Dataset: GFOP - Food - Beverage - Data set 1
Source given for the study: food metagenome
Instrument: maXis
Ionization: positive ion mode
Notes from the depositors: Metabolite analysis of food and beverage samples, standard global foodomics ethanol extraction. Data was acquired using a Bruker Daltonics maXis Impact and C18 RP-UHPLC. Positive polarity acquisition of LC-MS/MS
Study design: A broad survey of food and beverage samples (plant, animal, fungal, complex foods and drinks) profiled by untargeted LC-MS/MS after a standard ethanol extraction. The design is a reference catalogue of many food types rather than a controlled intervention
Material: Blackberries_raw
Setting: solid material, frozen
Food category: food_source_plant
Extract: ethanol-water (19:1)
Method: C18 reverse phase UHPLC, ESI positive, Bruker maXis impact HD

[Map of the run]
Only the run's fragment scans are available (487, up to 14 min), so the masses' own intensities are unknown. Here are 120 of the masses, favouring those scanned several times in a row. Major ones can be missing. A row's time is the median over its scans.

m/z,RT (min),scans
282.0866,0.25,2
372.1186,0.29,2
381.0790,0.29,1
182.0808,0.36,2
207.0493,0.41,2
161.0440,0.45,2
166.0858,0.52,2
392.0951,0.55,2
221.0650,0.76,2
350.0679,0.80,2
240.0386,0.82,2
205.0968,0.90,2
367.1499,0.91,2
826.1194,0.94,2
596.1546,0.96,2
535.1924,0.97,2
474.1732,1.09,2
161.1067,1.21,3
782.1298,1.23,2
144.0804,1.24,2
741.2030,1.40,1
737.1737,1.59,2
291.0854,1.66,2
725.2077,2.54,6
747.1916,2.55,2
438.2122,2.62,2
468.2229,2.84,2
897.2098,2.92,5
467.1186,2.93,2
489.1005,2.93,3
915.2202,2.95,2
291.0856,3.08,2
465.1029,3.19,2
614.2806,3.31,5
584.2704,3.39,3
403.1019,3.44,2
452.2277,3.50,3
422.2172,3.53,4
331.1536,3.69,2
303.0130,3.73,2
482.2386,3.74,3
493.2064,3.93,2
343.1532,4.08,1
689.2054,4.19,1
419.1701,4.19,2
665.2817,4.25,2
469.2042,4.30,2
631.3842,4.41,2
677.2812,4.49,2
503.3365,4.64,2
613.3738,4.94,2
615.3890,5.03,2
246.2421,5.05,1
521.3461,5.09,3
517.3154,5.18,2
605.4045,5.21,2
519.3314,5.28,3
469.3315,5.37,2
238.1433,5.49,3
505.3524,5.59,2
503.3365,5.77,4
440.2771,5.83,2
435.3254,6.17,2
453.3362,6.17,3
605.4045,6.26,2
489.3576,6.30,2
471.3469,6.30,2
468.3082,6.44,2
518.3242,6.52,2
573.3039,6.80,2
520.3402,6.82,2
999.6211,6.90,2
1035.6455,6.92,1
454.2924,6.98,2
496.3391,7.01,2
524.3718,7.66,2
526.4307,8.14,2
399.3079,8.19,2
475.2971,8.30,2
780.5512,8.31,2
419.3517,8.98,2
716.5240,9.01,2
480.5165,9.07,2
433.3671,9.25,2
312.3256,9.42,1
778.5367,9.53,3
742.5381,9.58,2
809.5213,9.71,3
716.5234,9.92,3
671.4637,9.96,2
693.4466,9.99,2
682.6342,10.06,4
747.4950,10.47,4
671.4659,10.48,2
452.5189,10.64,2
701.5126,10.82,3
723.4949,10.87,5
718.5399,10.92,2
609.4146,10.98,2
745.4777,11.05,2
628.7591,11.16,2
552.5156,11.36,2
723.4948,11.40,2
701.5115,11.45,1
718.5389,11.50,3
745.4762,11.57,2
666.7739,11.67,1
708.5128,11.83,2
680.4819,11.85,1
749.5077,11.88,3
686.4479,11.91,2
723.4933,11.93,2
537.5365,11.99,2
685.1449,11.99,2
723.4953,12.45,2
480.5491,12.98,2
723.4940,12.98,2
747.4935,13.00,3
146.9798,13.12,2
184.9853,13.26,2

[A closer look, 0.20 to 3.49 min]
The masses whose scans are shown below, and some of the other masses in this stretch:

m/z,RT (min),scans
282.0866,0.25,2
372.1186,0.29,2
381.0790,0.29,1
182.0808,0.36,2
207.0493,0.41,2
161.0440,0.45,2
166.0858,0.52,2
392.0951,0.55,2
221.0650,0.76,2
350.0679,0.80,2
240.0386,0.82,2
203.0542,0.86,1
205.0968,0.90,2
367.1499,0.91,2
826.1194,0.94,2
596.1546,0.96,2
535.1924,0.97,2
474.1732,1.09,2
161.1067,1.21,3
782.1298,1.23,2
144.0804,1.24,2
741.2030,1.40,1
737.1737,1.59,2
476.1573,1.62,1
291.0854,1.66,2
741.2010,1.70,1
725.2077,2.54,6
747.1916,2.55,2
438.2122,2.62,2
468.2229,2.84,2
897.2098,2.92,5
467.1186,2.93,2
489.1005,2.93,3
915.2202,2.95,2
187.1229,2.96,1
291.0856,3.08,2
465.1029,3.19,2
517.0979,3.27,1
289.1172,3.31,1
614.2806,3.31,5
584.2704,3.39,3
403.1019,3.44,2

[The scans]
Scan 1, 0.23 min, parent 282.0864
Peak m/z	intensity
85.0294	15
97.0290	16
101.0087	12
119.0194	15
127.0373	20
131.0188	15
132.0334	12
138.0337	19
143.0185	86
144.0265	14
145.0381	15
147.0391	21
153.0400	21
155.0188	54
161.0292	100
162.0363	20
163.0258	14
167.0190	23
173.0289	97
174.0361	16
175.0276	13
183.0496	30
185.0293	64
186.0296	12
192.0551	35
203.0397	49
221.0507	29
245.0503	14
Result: Fragments with one fitting formula: 97.0290 C5H5O2+.

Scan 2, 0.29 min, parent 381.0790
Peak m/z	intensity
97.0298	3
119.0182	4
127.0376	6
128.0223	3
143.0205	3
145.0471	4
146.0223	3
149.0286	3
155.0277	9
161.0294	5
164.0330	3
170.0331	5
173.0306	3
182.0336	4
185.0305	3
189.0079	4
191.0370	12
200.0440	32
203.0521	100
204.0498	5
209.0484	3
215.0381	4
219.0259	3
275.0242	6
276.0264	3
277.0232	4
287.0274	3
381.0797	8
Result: Composition C15H18NaO10+; not identified further. This scan alone may not settle the call.
Peak formulas, by exact mass: m/z 381.0797 precursor | m/z 203.0521 C6H12NaO6+ | m/z 200.0440 C10H9NaO3+• | m/z 145.0471 C4H10NaO4+

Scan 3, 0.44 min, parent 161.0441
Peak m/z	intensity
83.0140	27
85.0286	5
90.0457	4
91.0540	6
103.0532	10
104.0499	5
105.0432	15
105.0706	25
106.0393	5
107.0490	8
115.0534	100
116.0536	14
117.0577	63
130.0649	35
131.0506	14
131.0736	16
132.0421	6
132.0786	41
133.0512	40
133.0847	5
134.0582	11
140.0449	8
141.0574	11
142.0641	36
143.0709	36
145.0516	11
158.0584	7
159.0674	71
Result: Composition C6H9O5+; not identified further. This scan alone may not settle the call. Some main peaks are unassigned, so the spectrum may be mixed.

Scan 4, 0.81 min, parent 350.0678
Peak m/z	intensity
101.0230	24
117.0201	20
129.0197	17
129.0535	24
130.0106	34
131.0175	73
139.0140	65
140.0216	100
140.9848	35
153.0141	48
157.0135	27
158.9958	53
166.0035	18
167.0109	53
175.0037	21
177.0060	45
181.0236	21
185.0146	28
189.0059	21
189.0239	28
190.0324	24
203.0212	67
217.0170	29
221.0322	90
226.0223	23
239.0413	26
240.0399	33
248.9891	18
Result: Fragments with one fitting formula: 101.0230 C4H5O3+.

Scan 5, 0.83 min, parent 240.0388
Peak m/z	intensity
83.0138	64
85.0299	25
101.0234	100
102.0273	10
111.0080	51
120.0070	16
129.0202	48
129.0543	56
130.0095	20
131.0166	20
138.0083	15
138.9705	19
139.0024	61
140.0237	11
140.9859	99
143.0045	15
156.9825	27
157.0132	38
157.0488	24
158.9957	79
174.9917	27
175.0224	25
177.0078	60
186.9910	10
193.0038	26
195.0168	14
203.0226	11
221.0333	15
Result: Reads as calcium adduct ion (CaC5H14NO7+).

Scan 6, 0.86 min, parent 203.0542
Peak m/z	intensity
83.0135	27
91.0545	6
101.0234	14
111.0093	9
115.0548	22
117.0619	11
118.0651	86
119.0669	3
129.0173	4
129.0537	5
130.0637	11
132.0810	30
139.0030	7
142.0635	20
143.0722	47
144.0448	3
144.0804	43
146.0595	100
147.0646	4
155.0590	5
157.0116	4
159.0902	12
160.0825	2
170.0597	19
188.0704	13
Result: Composition C8H11O6+; not identified further. This scan alone may not settle the call. Some main peaks are unassigned, so the spectrum may be mixed.

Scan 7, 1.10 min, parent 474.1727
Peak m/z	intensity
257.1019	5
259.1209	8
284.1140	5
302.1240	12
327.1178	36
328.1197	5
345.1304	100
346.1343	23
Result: Likely Folinic acid, Nc1nc(=O)c2c([nH]1)NCC(CNc1ccc(C(=O)NC(CCC(=O)O)C(=O)O)cc1)N2C=O (C20H23N7O7, [M+H]+). Likely class: Carboxylic acids and derivatives.
Chance of each structure for C20H23N7O7 [M+H]+: Folinic acid, Nc1nc(=O)c2c([nH]1)NCC(CNc1ccc(C(=O)NC(CCC(=O)O)C(=O)O)cc1)N2C=O 0.74 | CN1C(=O)c2nc(N)nc(=O)n2CC1CNc1ccc(C(=O)NC(CCC(=O)O)C(=O)O)cc1 0.05 | 10-Formyltetrahydrofolate, Nc1nc2c(c(=O)[nH]1)NC(CN(C=O)c1ccc(C(=O)NC(CCC(=O)O)C(=O)O)cc1)CN2 0.03 | none of these 0.18
Peak formulas, by exact mass: m/z 345.1304 C15H17N6O4+

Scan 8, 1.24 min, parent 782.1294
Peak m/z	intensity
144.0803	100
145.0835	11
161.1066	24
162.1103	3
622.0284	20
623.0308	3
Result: Fragments with one fitting formula: 161.1066 C10H13N2+, 144.0803 C10H10N+.

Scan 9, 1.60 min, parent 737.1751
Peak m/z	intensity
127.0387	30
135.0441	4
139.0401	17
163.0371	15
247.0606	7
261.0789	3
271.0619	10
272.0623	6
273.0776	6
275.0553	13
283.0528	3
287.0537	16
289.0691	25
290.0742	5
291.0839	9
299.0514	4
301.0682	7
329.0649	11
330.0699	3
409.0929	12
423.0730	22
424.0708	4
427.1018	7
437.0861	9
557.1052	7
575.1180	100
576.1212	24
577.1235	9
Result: Ion formula probably C36H33O17+.
Peak formulas, by exact mass: m/z 575.1180 C30H23O12+ | m/z 557.1052 C30H21O11+ | m/z 437.0861 C23H17O9+ | m/z 427.1018 C22H19O9+ | m/z 423.0730 C22H15O9+ | m/z 409.0929 C22H17O8+ | m/z 329.0649 C17H13O7+ | m/z 289.0691 C15H13O6+ | m/z 287.0537 C15H11O6+ | m/z 275.0553 C14H11O6+ | m/z 247.0606 C13H11O5+ | m/z 127.0387 C6H7O3+

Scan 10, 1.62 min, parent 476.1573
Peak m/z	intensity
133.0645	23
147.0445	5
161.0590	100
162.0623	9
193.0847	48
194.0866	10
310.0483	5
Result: Ion formula probably C20H30NO10S+.
Peak formulas, by exact mass: m/z 193.0847 C11H13O3+ | m/z 161.0590 C10H9O2+ | m/z 147.0445 C9H7O2+ | m/z 133.0645 C9H9O+

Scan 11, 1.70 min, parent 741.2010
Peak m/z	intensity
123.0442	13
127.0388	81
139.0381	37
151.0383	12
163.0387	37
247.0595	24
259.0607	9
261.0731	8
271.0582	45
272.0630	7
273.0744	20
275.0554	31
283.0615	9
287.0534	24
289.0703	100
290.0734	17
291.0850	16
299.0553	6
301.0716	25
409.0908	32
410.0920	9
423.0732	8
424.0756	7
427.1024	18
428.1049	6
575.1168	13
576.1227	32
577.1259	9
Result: C36H37O17+; most likely C36H36O17 as [M+H]+. No structure assigned. Likely class: Flavonoids.
Chance of each structure for C36H36O17 [M+H]+: 7-O-Glucopyranosylcatechin-(4alpha->8)-catechin, OCC1OC(Oc2cc(O)c3c(c2)OC(c2ccc(O)c(O)c2)C(O)C3c2c(O)cc(O)c3c2OC(c2ccc(O)c(O)c2)C(O)C3)C(O)C(O)C1O 0.06 | OCC1OC(OC2C(c3ccc(O)c(O)c3)Oc3cc(O)cc(O)c3C2c2c(O)cc(O)c3c2OC(c2ccc(O)c(O)c2)C(O)C3)C(O)C(O)C1O 0.05 | none of these 0.89
Peak formulas, by exact mass: m/z 576.1227 C30H24O12+• | m/z 575.1168 C30H23O12+ | m/z 427.1024 C22H19O9+ | m/z 423.0732 C22H15O9+ | m/z 409.0908 C22H17O8+ | m/z 301.0716 C16H13O6+ | m/z 299.0553 C16H11O6+ | m/z 291.0850 C15H15O6+ | m/z 289.0703 C15H13O6+ | m/z 287.0534 C15H11O6+ | m/z 283.0615 C16H11O5+ | m/z 275.0554 C14H11O6+ | m/z 273.0744 C15H13O5+ | m/z 271.0582 C15H11O5+ | m/z 259.0607 C14H11O5+ | m/z 247.0595 C13H11O5+ | m/z 163.0387 C9H7O3+ | m/z 151.0383 C8H7O3+ | m/z 139.0381 C7H7O3+ | m/z 127.0388 C6H7O3+ | m/z 123.0442 C7H7O2+

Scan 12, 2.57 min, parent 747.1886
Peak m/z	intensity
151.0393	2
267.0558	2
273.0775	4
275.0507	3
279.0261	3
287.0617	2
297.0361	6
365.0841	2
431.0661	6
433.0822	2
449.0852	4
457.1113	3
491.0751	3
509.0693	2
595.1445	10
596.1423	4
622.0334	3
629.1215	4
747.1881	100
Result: C36H36NaO16+; most likely C36H36O16 as [M+Na]+. No structure assigned. This scan alone may not settle the call.
Peak formulas, by exact mass: m/z 747.1881 precursor | m/z 491.0751 C27H16NaO8+ | m/z 297.0361 C14H10NaO6+ | m/z 287.0617 C8H15O11+ | m/z 279.0261 C14H8NaO5+ | m/z 275.0507 C12H12NaO6+ | m/z 151.0393 C8H7O3+

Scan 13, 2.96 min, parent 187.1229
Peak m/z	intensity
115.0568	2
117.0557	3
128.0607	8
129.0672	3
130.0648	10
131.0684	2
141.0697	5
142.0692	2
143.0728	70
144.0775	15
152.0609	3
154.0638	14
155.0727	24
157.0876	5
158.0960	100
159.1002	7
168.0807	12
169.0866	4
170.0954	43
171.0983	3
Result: Tentatively Tetrahydroharman, CC1NCCc2c1[nH]c1ccccc21 (C12H14N2, [M+H]+).
Chance of each structure for C12H14N2 [M+H]+: Tetrahydroharman, CC1NCCc2c1[nH]c1ccccc21 0.63 | 1-methyl-2,3,4,5-tetrahydro-1H-pyrido[4,3-b]indole, CC1NCCc2[nH]c3ccccc3c21 0.06 | none of these 0.31
Peak formulas, by exact mass: m/z 170.0954 C12H12N+ loss of NH3 | m/z 158.0960 C11H12N+ loss of CH3N | m/z 155.0727 C11H9N+• | m/z 143.0728 C10H9N+• | m/z 141.0697 C11H9+ loss of CH6N2 | m/z 130.0648 C9H8N+ loss of C3H7N

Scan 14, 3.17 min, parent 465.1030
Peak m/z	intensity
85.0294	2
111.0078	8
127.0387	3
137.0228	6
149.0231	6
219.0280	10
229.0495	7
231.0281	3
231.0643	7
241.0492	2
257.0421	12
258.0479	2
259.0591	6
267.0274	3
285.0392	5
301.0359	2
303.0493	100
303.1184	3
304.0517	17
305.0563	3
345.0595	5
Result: [M+H]+ of C21H20O12. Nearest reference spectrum Hyperoside, O=c1c(OC2OC(CO)C(O)C(O)C2O)c(-c2ccc(O)c(O)c2)oc2cc(O)cc(O)c12; the fit is partial, so an isomer is as likely. Ambiguous: Isoquercitroside (O=c1c(OC2OC(C(O)CO)C(O)C2O)c(-c2ccc(O)c(O)c2)oc2cc(O)cc(O)c12) fits too.
Peak formulas, by exact mass: m/z 303.0493 C15H11O7+ | m/z 285.0392 C15H9O6+ | m/z 229.0495 C13H9O4+ | m/z 137.0228 C7H5O3+

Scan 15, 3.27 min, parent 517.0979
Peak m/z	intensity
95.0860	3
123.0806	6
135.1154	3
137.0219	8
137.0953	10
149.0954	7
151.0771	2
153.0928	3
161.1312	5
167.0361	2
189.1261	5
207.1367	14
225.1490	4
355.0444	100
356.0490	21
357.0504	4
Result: C24H21O13+; most likely C24H20O13 as [M+H]+. No structure assigned.
Chance of each structure for C24H20O13 [M+H]+: O=C(O)c1cc2c(OC3OC(CO)C(O)C(O)C3O)c(-c3ccc(O)c(O)c3)oc3cc(=O)cc(o1)c32 0.28 | none of these 0.72
Peak formulas, by exact mass: m/z 355.0444 C18H11O8+ | m/z 149.0954 C10H13O+ | m/z 137.0953 C9H13O+ | m/z 123.0806 C8H11O+

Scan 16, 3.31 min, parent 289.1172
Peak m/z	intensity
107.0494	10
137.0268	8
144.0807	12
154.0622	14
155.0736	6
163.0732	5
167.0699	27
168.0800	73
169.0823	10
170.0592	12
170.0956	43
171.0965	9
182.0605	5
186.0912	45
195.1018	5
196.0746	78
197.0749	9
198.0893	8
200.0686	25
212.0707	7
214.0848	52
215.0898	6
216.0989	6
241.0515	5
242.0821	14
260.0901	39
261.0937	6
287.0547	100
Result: C15H17N2O4+; most likely C15H16N2O4 as [M+H]+. No structure assigned.
Chance of each structure for C15H16N2O4 [M+H]+: O=C(O)CCC1(C(=O)O)NCCc2c1[nH]c1ccccc21 0.40 | CC(C(=O)O)C1(C(=O)O)NCCc2c1[nH]c1ccccc21 0.11 | none of these 0.49
Peak formulas, by exact mass: m/z 260.0901 C14H14NO4+ loss of CH3N | m/z 242.0821 C14H12NO3+ loss of CH5NO | m/z 214.0848 C13H12NO2+ loss of C2H5NO2 | m/z 212.0707 C13H10NO2+ loss of C2H7NO2 | m/z 196.0746 C13H10NO+ loss of C2H7NO3 | m/z 195.1018 C11H15O3+ loss of C4H2N2O | m/z 186.0912 C12H12NO+ | m/z 182.0605 C12H8NO+ | m/z 170.0956 C12H12N+ | m/z 170.0592 C11H8NO+ | m/z 168.0800 C12H10N+ | m/z 167.0699 C9H11O3+ | m/z 154.0622 C8H10O3+• | m/z 144.0807 C10H10N+ | m/z 107.0494 C7H7O+

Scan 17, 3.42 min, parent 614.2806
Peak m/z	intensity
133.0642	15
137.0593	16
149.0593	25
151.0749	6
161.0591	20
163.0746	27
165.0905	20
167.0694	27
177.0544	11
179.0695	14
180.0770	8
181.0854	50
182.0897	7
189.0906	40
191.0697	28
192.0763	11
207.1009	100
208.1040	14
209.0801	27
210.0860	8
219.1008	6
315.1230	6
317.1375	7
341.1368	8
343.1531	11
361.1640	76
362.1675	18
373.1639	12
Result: C29H44NO13+; most likely C29H40O13 as [M+NH4]+. No structure assigned.
Peak formulas, by exact mass: m/z 373.1639 C21H25O6+ | m/z 361.1640 C20H25O6+ | m/z 343.1531 C20H23O5+ | m/z 317.1375 C18H21O5+ | m/z 315.1230 C18H19O5+ | m/z 219.1008 C13H15O3+ | m/z 209.0801 C11H13O4+ | m/z 207.1009 C12H15O3+ | m/z 191.0697 C11H11O3+ | m/z 189.0906 C12H13O2+ | m/z 181.0854 C10H13O3+ | m/z 179.0695 C10H11O3+ | m/z 177.0544 C10H9O3+ | m/z 167.0694 C9H11O3+ | m/z 165.0905 C10H13O2+ | m/z 163.0746 C10H11O2+ | m/z 161.0591 C10H9O2+ | m/z 151.0749 C9H11O2+ | m/z 149.0593 C9H9O2+ | m/z 137.0593 C8H9O2+ | m/z 133.0642 C9H9O+

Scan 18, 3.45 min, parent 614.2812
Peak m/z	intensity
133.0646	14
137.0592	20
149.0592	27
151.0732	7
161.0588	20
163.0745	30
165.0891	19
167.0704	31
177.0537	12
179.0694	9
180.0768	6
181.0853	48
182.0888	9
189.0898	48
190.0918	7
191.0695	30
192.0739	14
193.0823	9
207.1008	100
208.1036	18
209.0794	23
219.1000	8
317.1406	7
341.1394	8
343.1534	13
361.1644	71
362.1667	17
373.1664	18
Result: C29H44NO13+; most likely C29H40O13 as [M+NH4]+. No structure assigned.
Peak formulas, by exact mass: m/z 373.1664 C21H25O6+ | m/z 361.1644 C20H25O6+ | m/z 343.1534 C20H23O5+ | m/z 219.1000 C13H15O3+ | m/z 209.0794 C11H13O4+ | m/z 207.1008 C12H15O3+ | m/z 191.0695 C11H11O3+ | m/z 189.0898 C12H13O2+ | m/z 181.0853 C10H13O3+ | m/z 179.0694 C10H11O3+ | m/z 177.0537 C10H9O3+ | m/z 167.0704 C9H11O3+ | m/z 163.0745 C10H11O2+ | m/z 161.0588 C10H9O2+ | m/z 149.0592 C9H9O2+ | m/z 137.0592 C8H9O2+ | m/z 133.0646 C9H9O+

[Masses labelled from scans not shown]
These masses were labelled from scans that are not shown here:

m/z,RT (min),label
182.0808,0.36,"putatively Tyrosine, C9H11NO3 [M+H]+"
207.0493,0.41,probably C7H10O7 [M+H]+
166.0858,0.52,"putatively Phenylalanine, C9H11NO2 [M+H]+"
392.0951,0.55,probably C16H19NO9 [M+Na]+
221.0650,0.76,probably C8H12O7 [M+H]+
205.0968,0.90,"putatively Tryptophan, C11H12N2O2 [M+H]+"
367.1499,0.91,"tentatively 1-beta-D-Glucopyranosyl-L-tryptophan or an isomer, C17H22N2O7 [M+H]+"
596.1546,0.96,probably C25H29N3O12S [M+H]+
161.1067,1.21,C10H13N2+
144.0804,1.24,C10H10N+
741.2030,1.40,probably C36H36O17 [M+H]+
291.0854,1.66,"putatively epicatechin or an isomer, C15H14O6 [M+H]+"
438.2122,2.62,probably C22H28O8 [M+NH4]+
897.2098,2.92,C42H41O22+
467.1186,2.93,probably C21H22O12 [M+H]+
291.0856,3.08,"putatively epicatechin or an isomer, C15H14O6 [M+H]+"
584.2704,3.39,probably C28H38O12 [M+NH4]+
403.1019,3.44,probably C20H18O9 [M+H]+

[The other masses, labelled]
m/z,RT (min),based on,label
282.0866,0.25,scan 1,unassigned
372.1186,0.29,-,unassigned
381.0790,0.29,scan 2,probably C15H18NaO10+
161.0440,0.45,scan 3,probably C6H9O5+ (the spectrum may be mixed)
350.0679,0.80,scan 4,unassigned
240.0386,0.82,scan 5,probably a calcium adduct ion
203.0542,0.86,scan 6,probably C8H11O6+ (the spectrum may be mixed)
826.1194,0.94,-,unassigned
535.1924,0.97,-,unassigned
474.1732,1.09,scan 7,"likely Folinic acid, C20H23N7O7 [M+H]+"
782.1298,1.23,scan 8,unassigned
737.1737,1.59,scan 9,tentatively C36H33O17+
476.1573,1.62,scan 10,tentatively C20H30NO10S+
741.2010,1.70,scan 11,probably C36H36O17 [M+H]+
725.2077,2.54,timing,probably [M+H]+ of the molecule that gives 747.1916 (C36H36O16)
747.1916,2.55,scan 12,probably C36H36O16 [M+Na]+
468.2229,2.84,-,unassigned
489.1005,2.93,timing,probably [M+Na]+ of the molecule that gives 467.1186 (C21H22O12)
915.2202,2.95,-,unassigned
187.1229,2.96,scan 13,"tentatively Tetrahydroharman, C12H14N2 [M+H]+"
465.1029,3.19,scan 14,"tentatively Hyperoside or an isomer, C21H20O12 [M+H]+"
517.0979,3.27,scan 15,probably C24H20O13 [M+H]+
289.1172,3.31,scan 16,probably C15H16N2O4 [M+H]+
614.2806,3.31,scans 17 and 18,probably C29H40O13 [M+NH4]+

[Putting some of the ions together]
- At 2.55 min, 2 masses probably come from one molecule, C36H36O16: 747.1916 [M+Na]+ and 725.2077 [M+H]+.
- At 2.93 min, 2 masses probably come from one molecule, C21H22O12: 467.1186 [M+H]+ and 489.1005 [M+Na]+.